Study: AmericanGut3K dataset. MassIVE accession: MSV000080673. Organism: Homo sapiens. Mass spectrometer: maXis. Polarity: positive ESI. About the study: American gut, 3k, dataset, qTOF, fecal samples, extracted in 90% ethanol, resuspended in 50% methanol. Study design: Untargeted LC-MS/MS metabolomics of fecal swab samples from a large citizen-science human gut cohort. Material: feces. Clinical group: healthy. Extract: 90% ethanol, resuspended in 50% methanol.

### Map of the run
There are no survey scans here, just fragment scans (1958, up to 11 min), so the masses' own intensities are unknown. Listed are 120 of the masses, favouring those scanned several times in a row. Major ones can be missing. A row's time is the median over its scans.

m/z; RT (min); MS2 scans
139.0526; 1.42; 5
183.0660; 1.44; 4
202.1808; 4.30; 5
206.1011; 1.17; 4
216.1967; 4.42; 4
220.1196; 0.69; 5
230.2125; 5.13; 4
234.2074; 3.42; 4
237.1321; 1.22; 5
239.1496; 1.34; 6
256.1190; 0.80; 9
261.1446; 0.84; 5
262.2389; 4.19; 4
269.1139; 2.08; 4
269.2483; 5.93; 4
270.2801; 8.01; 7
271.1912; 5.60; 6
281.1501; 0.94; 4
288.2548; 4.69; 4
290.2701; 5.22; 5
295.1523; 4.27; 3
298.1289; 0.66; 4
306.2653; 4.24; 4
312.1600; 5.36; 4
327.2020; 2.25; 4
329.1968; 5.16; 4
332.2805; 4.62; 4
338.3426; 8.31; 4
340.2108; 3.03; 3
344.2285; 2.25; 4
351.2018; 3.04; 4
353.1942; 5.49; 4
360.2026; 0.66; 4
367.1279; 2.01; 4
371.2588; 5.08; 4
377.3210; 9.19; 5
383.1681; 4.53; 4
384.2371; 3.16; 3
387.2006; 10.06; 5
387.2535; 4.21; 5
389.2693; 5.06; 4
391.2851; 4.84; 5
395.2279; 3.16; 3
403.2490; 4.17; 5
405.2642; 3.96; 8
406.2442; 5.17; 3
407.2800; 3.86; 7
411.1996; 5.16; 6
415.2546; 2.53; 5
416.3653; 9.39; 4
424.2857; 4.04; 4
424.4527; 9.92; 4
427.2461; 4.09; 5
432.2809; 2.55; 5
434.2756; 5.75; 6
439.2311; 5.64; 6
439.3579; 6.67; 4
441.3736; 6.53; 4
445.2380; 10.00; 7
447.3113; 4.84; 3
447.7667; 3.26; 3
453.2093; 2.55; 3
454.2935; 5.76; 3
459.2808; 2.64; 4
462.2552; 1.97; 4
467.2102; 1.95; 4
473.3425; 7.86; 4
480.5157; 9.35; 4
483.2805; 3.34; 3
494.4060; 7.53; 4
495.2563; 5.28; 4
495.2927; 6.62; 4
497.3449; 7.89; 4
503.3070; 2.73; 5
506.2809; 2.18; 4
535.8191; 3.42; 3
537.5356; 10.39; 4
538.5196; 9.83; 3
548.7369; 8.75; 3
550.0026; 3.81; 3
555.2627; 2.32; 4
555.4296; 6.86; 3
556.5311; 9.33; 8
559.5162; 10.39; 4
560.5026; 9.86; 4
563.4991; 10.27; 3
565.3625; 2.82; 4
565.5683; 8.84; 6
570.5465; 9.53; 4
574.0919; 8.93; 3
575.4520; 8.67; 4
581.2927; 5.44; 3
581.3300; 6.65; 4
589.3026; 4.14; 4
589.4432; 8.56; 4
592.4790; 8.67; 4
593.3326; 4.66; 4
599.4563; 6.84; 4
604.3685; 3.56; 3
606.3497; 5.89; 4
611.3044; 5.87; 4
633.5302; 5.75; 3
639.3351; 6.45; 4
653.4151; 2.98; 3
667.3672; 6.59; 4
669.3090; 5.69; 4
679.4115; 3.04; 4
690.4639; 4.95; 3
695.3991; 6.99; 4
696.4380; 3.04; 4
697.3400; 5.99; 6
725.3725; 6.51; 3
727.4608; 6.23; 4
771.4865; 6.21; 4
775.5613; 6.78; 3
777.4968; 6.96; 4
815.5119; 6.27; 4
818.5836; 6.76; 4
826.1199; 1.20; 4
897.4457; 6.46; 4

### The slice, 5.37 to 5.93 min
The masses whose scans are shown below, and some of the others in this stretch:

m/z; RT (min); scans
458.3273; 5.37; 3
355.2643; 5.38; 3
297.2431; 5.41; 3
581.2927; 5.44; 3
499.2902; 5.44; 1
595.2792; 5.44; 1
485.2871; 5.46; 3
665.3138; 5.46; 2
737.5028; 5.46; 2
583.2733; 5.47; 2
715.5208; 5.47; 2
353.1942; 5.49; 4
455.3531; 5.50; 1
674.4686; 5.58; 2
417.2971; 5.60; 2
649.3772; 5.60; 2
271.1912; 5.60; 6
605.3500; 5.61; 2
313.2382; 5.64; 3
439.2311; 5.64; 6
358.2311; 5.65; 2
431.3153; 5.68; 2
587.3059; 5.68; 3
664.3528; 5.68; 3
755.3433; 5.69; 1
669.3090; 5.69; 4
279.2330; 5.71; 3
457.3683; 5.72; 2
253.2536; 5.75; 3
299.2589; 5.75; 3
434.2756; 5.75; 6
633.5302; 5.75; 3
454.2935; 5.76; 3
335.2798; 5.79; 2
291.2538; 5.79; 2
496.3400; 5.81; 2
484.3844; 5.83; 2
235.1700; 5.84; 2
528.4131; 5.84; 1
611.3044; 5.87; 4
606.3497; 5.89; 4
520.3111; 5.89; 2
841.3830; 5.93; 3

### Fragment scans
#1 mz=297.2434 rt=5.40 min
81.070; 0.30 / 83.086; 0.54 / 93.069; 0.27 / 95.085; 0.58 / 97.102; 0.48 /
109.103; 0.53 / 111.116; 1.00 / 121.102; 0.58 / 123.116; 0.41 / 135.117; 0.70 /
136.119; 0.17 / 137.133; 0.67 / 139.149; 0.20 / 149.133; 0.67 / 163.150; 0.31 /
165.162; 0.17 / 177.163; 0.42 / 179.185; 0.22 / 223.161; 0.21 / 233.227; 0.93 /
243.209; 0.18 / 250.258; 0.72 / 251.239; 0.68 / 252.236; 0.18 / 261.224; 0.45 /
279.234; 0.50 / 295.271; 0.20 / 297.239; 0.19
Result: Likely formula C18H32O3 ([M+H]+, ion C18H33O3+). (p = 0.77).
Fragment ions: 81.070: C6H9+ | 83.086: C6H11+ | 95.085: C7H11+ | 97.102: C7H13+ | 111.116: C8H15+ (C10H18O3 lost) | 121.102: C9H13+ (C9H20O3 lost) | 123.116: C9H15+ (C9H18O3 lost) | 135.117: C10H15+ (C8H18O3 lost) | 137.133: C10H17+ (C8H16O3 lost) | 139.149: C10H19+ (C8H14O3 lost) | 149.133: C11H17+ (C7H16O3 lost) | 177.163: C13H21+ (C5H12O3 lost) | 233.227: C17H29+ (CH2O2 + H2O lost) | 251.239: C17H31O+ (CH2O2 lost) | 279.234: C18H31O2+ (H2O lost)

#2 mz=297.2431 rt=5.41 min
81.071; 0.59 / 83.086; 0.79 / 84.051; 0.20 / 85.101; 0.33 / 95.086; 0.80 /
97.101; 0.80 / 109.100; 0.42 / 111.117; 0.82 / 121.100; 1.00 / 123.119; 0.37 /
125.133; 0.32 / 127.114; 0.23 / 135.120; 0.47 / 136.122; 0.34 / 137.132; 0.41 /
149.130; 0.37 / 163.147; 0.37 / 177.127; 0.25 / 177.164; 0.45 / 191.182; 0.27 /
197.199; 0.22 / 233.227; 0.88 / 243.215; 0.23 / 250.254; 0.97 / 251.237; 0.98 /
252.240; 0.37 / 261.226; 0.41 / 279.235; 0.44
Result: Likely formula C18H32O3 ([M+H]+, ion C18H33O3+).

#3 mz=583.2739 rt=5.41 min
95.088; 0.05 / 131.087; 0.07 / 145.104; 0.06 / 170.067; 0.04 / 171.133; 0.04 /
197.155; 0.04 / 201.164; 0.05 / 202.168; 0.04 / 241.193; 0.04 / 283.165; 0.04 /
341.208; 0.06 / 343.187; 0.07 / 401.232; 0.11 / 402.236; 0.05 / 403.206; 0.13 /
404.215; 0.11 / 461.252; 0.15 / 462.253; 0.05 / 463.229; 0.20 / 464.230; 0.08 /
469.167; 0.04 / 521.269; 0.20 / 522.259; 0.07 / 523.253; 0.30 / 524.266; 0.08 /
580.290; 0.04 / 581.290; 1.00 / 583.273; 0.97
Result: Tentative composition C27H44NaO12+. This scan alone may not settle the call.

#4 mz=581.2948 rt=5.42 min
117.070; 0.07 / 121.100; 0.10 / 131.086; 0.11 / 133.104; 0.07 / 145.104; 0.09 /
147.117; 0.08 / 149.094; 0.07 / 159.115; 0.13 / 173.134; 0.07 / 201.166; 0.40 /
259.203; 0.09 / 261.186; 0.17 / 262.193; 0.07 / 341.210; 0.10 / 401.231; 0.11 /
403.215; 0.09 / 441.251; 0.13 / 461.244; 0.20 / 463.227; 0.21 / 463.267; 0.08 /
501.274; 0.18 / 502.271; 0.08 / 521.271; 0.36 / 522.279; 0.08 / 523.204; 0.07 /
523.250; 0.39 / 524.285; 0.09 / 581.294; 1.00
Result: Tentative composition C28H46NaO11+. (p = 0.52).
Fragment ions: 117.070: C9H9+ | 131.086: C10H11+ | 147.117: C11H15+ | 149.094: C8H14NaO+ | 259.203: C16H28NaO+ | 261.186: C17H25O2+ | 341.210: C20H30NaO3+ | 401.231: C22H34NaO5+ (C6H12O6 lost) | 441.251: C23H37O8+ (C5H9NaO3 lost) | 463.267: C24H40NaO7+ (C4H6O4 lost) | 521.271: C26H42NaO9+ (C2H4O2 lost) | 522.279: C26H43NaO9+• | 523.250: C25H40NaO10+ (C3H6O lost) | 581.294: C28H46NaO11+ precursor

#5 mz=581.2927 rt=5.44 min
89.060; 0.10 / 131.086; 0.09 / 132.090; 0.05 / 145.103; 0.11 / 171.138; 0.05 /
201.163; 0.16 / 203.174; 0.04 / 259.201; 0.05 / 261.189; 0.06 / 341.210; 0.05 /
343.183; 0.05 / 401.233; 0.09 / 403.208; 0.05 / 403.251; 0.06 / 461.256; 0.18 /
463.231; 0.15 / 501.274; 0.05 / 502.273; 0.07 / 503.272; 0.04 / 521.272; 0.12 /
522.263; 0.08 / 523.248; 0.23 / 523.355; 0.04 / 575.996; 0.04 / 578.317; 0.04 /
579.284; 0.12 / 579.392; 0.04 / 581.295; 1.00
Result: Tentative composition C30H45O11+. This scan alone may not settle the call.

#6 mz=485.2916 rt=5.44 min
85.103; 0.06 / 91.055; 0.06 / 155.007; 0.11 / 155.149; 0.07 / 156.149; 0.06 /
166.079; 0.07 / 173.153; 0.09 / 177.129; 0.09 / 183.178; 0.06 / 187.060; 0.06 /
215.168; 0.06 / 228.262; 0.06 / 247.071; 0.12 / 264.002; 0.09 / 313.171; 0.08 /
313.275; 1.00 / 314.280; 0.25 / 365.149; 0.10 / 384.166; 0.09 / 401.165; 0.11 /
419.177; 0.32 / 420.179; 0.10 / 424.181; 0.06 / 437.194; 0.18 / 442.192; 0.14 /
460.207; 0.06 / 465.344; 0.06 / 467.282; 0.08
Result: Tentative composition C26H45O6S+. This scan alone may not settle the call.

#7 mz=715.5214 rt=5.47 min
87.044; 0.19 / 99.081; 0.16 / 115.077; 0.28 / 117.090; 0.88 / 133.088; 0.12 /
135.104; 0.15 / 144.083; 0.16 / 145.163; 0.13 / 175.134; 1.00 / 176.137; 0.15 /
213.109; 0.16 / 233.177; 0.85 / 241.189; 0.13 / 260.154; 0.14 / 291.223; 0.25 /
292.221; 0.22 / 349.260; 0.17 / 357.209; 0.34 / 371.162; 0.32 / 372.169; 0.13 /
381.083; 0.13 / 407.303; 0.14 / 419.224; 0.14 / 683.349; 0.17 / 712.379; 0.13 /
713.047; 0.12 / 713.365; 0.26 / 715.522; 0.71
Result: [M+H]+ of C36H74O13, probably PPG (12), CC(O)COC(C)COC(C)COC(C)COC(C)COC(C)COC(C)COC(C)COC(C)COC(C)COC(C)COC(C)CO.

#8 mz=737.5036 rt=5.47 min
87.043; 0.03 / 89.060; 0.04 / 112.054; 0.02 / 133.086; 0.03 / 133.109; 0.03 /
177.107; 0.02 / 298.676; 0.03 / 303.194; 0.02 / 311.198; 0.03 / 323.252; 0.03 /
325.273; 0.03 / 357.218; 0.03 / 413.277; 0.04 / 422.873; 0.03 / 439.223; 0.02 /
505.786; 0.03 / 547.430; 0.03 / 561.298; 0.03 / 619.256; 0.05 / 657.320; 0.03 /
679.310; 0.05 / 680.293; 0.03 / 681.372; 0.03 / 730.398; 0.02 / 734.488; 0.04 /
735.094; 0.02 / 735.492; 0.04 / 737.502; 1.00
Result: Elutes with scan 7, and together they fit one molecule, C36H74O13, as [M+H]+ there and [M+Na]+ here. That would make the ion C36H74NaO13+.

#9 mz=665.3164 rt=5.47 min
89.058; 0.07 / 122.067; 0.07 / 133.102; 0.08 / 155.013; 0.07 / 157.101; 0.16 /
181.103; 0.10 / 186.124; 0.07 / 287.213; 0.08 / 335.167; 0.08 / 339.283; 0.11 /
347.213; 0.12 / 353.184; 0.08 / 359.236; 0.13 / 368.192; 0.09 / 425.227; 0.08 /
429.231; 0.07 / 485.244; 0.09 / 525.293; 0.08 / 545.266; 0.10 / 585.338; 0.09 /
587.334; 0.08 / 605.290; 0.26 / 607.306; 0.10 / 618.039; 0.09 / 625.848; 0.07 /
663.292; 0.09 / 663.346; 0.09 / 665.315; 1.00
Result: Tentative composition C32H50NaO13+. This scan alone may not settle the call.

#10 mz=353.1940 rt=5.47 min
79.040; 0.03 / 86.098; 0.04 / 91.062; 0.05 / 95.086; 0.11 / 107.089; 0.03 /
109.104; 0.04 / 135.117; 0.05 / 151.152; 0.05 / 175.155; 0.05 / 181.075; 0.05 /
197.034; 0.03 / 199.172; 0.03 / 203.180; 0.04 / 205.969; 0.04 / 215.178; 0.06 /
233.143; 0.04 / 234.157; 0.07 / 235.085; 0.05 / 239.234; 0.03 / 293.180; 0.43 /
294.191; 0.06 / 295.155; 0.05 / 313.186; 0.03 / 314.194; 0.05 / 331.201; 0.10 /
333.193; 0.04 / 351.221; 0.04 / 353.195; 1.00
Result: Composition C17H30NaO6+; not identified further. This scan alone may not settle the call.

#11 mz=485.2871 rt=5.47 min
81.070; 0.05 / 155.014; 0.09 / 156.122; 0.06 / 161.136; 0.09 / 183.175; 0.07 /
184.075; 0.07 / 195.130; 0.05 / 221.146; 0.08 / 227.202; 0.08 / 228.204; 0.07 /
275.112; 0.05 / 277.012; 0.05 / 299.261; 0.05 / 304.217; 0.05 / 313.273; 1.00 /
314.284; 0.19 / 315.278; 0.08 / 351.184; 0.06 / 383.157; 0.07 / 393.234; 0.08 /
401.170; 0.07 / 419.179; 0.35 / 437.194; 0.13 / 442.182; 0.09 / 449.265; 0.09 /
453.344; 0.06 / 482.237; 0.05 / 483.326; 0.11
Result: Likely the lipid LPG 16:0 (C22H45O9P, [M+H]+). (p = 0.75).
Fragment ions: 81.070: C6H9+ | 183.175: C12H23O+ | 227.202: C14H27O2+ | 313.273: C19H37O3+ (C3H9O6P lost) | 449.265: C22H42O7P+ (2 H2O lost)

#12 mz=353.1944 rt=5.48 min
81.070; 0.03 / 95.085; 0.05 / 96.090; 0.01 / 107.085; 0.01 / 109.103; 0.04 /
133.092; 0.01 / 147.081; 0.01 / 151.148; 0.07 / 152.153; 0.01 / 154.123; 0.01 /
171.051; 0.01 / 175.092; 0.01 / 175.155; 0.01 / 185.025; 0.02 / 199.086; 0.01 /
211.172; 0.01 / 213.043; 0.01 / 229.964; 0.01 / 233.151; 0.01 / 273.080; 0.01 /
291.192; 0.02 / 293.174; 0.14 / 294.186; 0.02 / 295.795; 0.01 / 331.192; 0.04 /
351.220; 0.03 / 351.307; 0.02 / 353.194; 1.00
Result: Tentative composition C17H30NaO6+.

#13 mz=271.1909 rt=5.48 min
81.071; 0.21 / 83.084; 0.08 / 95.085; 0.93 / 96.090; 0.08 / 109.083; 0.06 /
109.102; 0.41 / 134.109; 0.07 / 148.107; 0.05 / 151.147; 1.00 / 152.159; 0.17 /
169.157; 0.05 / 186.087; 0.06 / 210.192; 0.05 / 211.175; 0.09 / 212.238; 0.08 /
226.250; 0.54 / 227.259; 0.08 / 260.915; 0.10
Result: Composition C15H27O4+; not identified further. This scan alone may not settle the call.

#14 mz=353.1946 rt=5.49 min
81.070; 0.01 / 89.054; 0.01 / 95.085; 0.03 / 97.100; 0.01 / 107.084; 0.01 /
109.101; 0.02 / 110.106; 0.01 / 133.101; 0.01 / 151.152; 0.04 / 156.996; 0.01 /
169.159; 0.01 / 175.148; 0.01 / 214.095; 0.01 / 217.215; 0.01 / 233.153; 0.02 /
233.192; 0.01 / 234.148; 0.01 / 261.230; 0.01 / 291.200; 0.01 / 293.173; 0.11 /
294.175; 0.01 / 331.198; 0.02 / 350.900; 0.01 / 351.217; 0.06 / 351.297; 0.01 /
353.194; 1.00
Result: Composition C17H30NaO6+; not identified further. This scan alone may not settle the call. (p = 0.92).
Fragment ions: 81.070: C6H9+ | 95.085: C7H11+ | 109.101: C8H13+ | 133.101: C10H13+ | 169.159: C11H21O+ (C6H9NaO5 lost) | 175.148: C13H19+ | 293.173: C15H26NaO4+ (C2H4O2 lost) | 353.194: C17H30NaO6+ precursor

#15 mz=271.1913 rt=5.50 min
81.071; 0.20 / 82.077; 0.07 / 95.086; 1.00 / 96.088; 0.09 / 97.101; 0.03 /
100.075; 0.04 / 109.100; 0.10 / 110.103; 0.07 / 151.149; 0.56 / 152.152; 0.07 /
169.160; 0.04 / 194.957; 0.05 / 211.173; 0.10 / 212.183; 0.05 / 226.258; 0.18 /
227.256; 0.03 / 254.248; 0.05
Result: Likely formula C15H26O4 ([M+H]+, ion C15H27O4+). This scan alone may not settle the call. (p = 0.80).
Fragment ions: 81.071: C6H9+ (C9H18O4 lost) | 95.086: C7H11+ (C8H16O4 lost) | 151.149: C11H19+ (C4H8O4 lost) | 169.160: C11H21O+ (C4H6O3 lost)

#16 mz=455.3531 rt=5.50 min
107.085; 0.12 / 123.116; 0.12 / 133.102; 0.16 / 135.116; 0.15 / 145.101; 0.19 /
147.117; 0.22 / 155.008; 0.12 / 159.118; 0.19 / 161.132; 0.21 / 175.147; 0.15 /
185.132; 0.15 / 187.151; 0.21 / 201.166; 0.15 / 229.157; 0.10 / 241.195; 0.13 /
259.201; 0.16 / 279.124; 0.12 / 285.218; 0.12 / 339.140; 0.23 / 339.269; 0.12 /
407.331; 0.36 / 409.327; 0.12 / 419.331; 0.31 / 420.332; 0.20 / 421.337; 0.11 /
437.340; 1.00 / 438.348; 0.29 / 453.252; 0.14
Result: Composition C30H47O3+; not identified further. (p = 0.99).
Fragment ions: 107.085: C8H11+ | 133.102: C10H13+ | 135.116: C10H15+ | 147.117: C11H15+ | 159.118: C12H15+ | 161.132: C12H17+ | 185.132: C14H17+ | 201.166: C15H21+ | 241.195: C18H25+ | 339.269: C24H35O+ (C6H12O2 lost) | 407.331: C29H43O+ (CH4O2 lost) | 419.331: C30H43O+ (2 H2O lost) | 437.340: C30H45O2+ (H2O lost) | 438.348: C30H46O2+•

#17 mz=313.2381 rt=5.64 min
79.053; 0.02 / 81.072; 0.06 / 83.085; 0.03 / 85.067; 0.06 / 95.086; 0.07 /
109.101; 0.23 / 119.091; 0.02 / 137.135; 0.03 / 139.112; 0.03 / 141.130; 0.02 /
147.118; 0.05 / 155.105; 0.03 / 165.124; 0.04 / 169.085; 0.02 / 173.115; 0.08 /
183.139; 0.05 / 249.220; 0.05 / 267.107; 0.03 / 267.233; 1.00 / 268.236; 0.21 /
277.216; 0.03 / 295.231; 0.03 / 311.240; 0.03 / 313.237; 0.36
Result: Composition C18H33O4+; not identified further. (p = 0.98).
Fragment ions: 95.086: C7H11+ | 109.101: C8H13+ | 147.118: C11H15+ | 183.139: C11H19O2+ (C7H14O2 lost) | 267.233: C17H31O2+ (CH2O2 lost) | 313.237: C18H33O4+ precursor

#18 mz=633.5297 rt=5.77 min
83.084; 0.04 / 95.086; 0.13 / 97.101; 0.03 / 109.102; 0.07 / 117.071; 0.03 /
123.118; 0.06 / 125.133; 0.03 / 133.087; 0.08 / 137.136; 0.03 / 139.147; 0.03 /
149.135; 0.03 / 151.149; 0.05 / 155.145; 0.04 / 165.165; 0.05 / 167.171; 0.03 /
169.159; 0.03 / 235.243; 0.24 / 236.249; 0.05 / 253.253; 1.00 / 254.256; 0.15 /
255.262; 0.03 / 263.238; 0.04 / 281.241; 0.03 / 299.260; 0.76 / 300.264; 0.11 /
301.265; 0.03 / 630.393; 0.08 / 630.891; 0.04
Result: Composition C36H73O8+; not identified further. (p = 0.95).
Fragment ions: 95.086: C7H11+ | 109.102: C8H13+ | 151.149: C11H19+ | 165.165: C12H21+ | 235.243: C17H31+ | 253.253: C17H33O+ | 263.238: C18H31O+ | 299.260: C18H35O3+

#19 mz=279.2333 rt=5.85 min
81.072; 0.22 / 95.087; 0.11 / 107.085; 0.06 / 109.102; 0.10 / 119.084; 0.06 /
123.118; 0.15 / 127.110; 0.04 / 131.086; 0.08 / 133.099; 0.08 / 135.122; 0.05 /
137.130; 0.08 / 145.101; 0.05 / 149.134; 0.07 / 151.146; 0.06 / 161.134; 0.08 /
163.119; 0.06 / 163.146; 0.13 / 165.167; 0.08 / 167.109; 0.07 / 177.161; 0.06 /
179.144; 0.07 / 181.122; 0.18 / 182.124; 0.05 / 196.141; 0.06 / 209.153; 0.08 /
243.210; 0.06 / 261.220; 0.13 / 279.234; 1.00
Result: Composition C18H31O2+; not identified further.

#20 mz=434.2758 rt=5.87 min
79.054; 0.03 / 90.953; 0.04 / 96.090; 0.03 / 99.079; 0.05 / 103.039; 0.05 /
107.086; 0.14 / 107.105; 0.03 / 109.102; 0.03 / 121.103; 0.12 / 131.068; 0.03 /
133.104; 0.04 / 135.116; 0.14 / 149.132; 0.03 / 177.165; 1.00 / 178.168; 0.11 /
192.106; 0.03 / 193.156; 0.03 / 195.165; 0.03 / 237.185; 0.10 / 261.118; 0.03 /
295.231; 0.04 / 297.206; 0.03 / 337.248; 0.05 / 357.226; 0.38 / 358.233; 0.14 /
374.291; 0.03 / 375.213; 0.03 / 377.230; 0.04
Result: Composition C21H40NO8+; not identified further. This scan alone may not settle the call. (p = 0.93).
Fragment ions: 103.039: C4H7O3+ | 107.086: C8H11+ | 177.165: C13H21+ | 237.185: C15H25O2+ (C6H15NO6 lost) | 357.226: C19H33O6+ (C2H7NO2 lost)

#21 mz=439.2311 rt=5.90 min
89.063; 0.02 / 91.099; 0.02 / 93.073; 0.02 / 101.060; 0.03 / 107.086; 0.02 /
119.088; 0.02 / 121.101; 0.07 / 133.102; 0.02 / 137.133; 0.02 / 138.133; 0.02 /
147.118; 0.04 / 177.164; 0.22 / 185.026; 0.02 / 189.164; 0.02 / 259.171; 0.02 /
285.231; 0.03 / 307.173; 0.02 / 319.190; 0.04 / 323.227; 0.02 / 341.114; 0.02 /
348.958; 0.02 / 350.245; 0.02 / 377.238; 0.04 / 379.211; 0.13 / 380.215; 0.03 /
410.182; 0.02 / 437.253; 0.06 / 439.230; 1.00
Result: Tentative composition C21H36NaO8+. (p = 0.59).
Fragment ions: 101.060: C5H9O2+ | 107.086: C8H11+ | 121.101: C9H13+ | 133.102: C10H13+ | 137.133: C10H17+ | 147.118: C11H15+ | 177.164: C13H21+ | 189.164: C14H21+ | 379.211: C19H32NaO6+ (C2H4O2 lost) | 439.230: C21H36NaO8+ precursor

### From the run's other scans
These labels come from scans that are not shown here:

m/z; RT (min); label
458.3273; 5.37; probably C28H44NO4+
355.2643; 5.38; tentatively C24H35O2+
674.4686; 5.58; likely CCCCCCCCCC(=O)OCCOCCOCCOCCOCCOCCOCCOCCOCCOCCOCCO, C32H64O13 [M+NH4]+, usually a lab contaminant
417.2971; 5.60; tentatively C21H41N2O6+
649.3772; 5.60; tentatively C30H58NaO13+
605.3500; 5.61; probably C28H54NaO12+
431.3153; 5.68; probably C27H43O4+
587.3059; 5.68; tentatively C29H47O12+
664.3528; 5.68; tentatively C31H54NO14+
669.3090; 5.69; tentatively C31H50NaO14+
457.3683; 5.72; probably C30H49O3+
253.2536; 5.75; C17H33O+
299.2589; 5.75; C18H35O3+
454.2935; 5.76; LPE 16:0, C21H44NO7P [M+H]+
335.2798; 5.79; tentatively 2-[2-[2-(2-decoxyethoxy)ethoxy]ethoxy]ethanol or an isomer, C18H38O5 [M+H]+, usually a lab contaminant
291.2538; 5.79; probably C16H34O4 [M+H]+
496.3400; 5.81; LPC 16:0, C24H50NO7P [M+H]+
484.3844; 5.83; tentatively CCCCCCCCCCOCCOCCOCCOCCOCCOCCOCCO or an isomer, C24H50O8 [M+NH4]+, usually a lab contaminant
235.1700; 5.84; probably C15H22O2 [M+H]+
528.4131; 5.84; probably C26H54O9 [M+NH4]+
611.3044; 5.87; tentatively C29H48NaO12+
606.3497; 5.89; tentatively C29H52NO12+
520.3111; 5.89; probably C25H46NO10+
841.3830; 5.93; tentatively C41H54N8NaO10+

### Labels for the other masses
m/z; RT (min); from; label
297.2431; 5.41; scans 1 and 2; probably C18H32O3 [M+H]+
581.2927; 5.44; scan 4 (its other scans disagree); tentatively C28H46NaO11+
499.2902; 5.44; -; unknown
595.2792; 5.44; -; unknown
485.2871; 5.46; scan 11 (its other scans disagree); likely LPG 16:0, C22H45O9P [M+H]+
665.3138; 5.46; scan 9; tentatively C32H50NaO13+
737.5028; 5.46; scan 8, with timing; probably [M+Na]+ of the molecule that gives 715.5208 (likely PPG (12)), usually a lab contaminant
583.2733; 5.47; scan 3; tentatively C27H44NaO12+
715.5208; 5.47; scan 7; likely PPG (12), C36H74O13 [M+H]+, usually a lab contaminant
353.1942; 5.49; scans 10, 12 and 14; probably C17H30NaO6+
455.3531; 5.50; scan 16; C30H47O3+
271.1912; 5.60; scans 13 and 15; probably C15H26O4 [M+H]+
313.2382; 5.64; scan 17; C18H33O4+
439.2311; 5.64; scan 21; tentatively C21H36NaO8+
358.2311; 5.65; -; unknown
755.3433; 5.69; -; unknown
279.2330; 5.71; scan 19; probably C18H31O2+
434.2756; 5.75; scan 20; probably C21H40NO8+
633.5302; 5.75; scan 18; C36H73O8+

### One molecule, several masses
- At 5.47 min, 2 masses probably come from one molecule, likely PPG (12) (C36H74O13), usually a lab contaminant: 715.5208 [M+H]+ and 737.5028 [M+Na]+.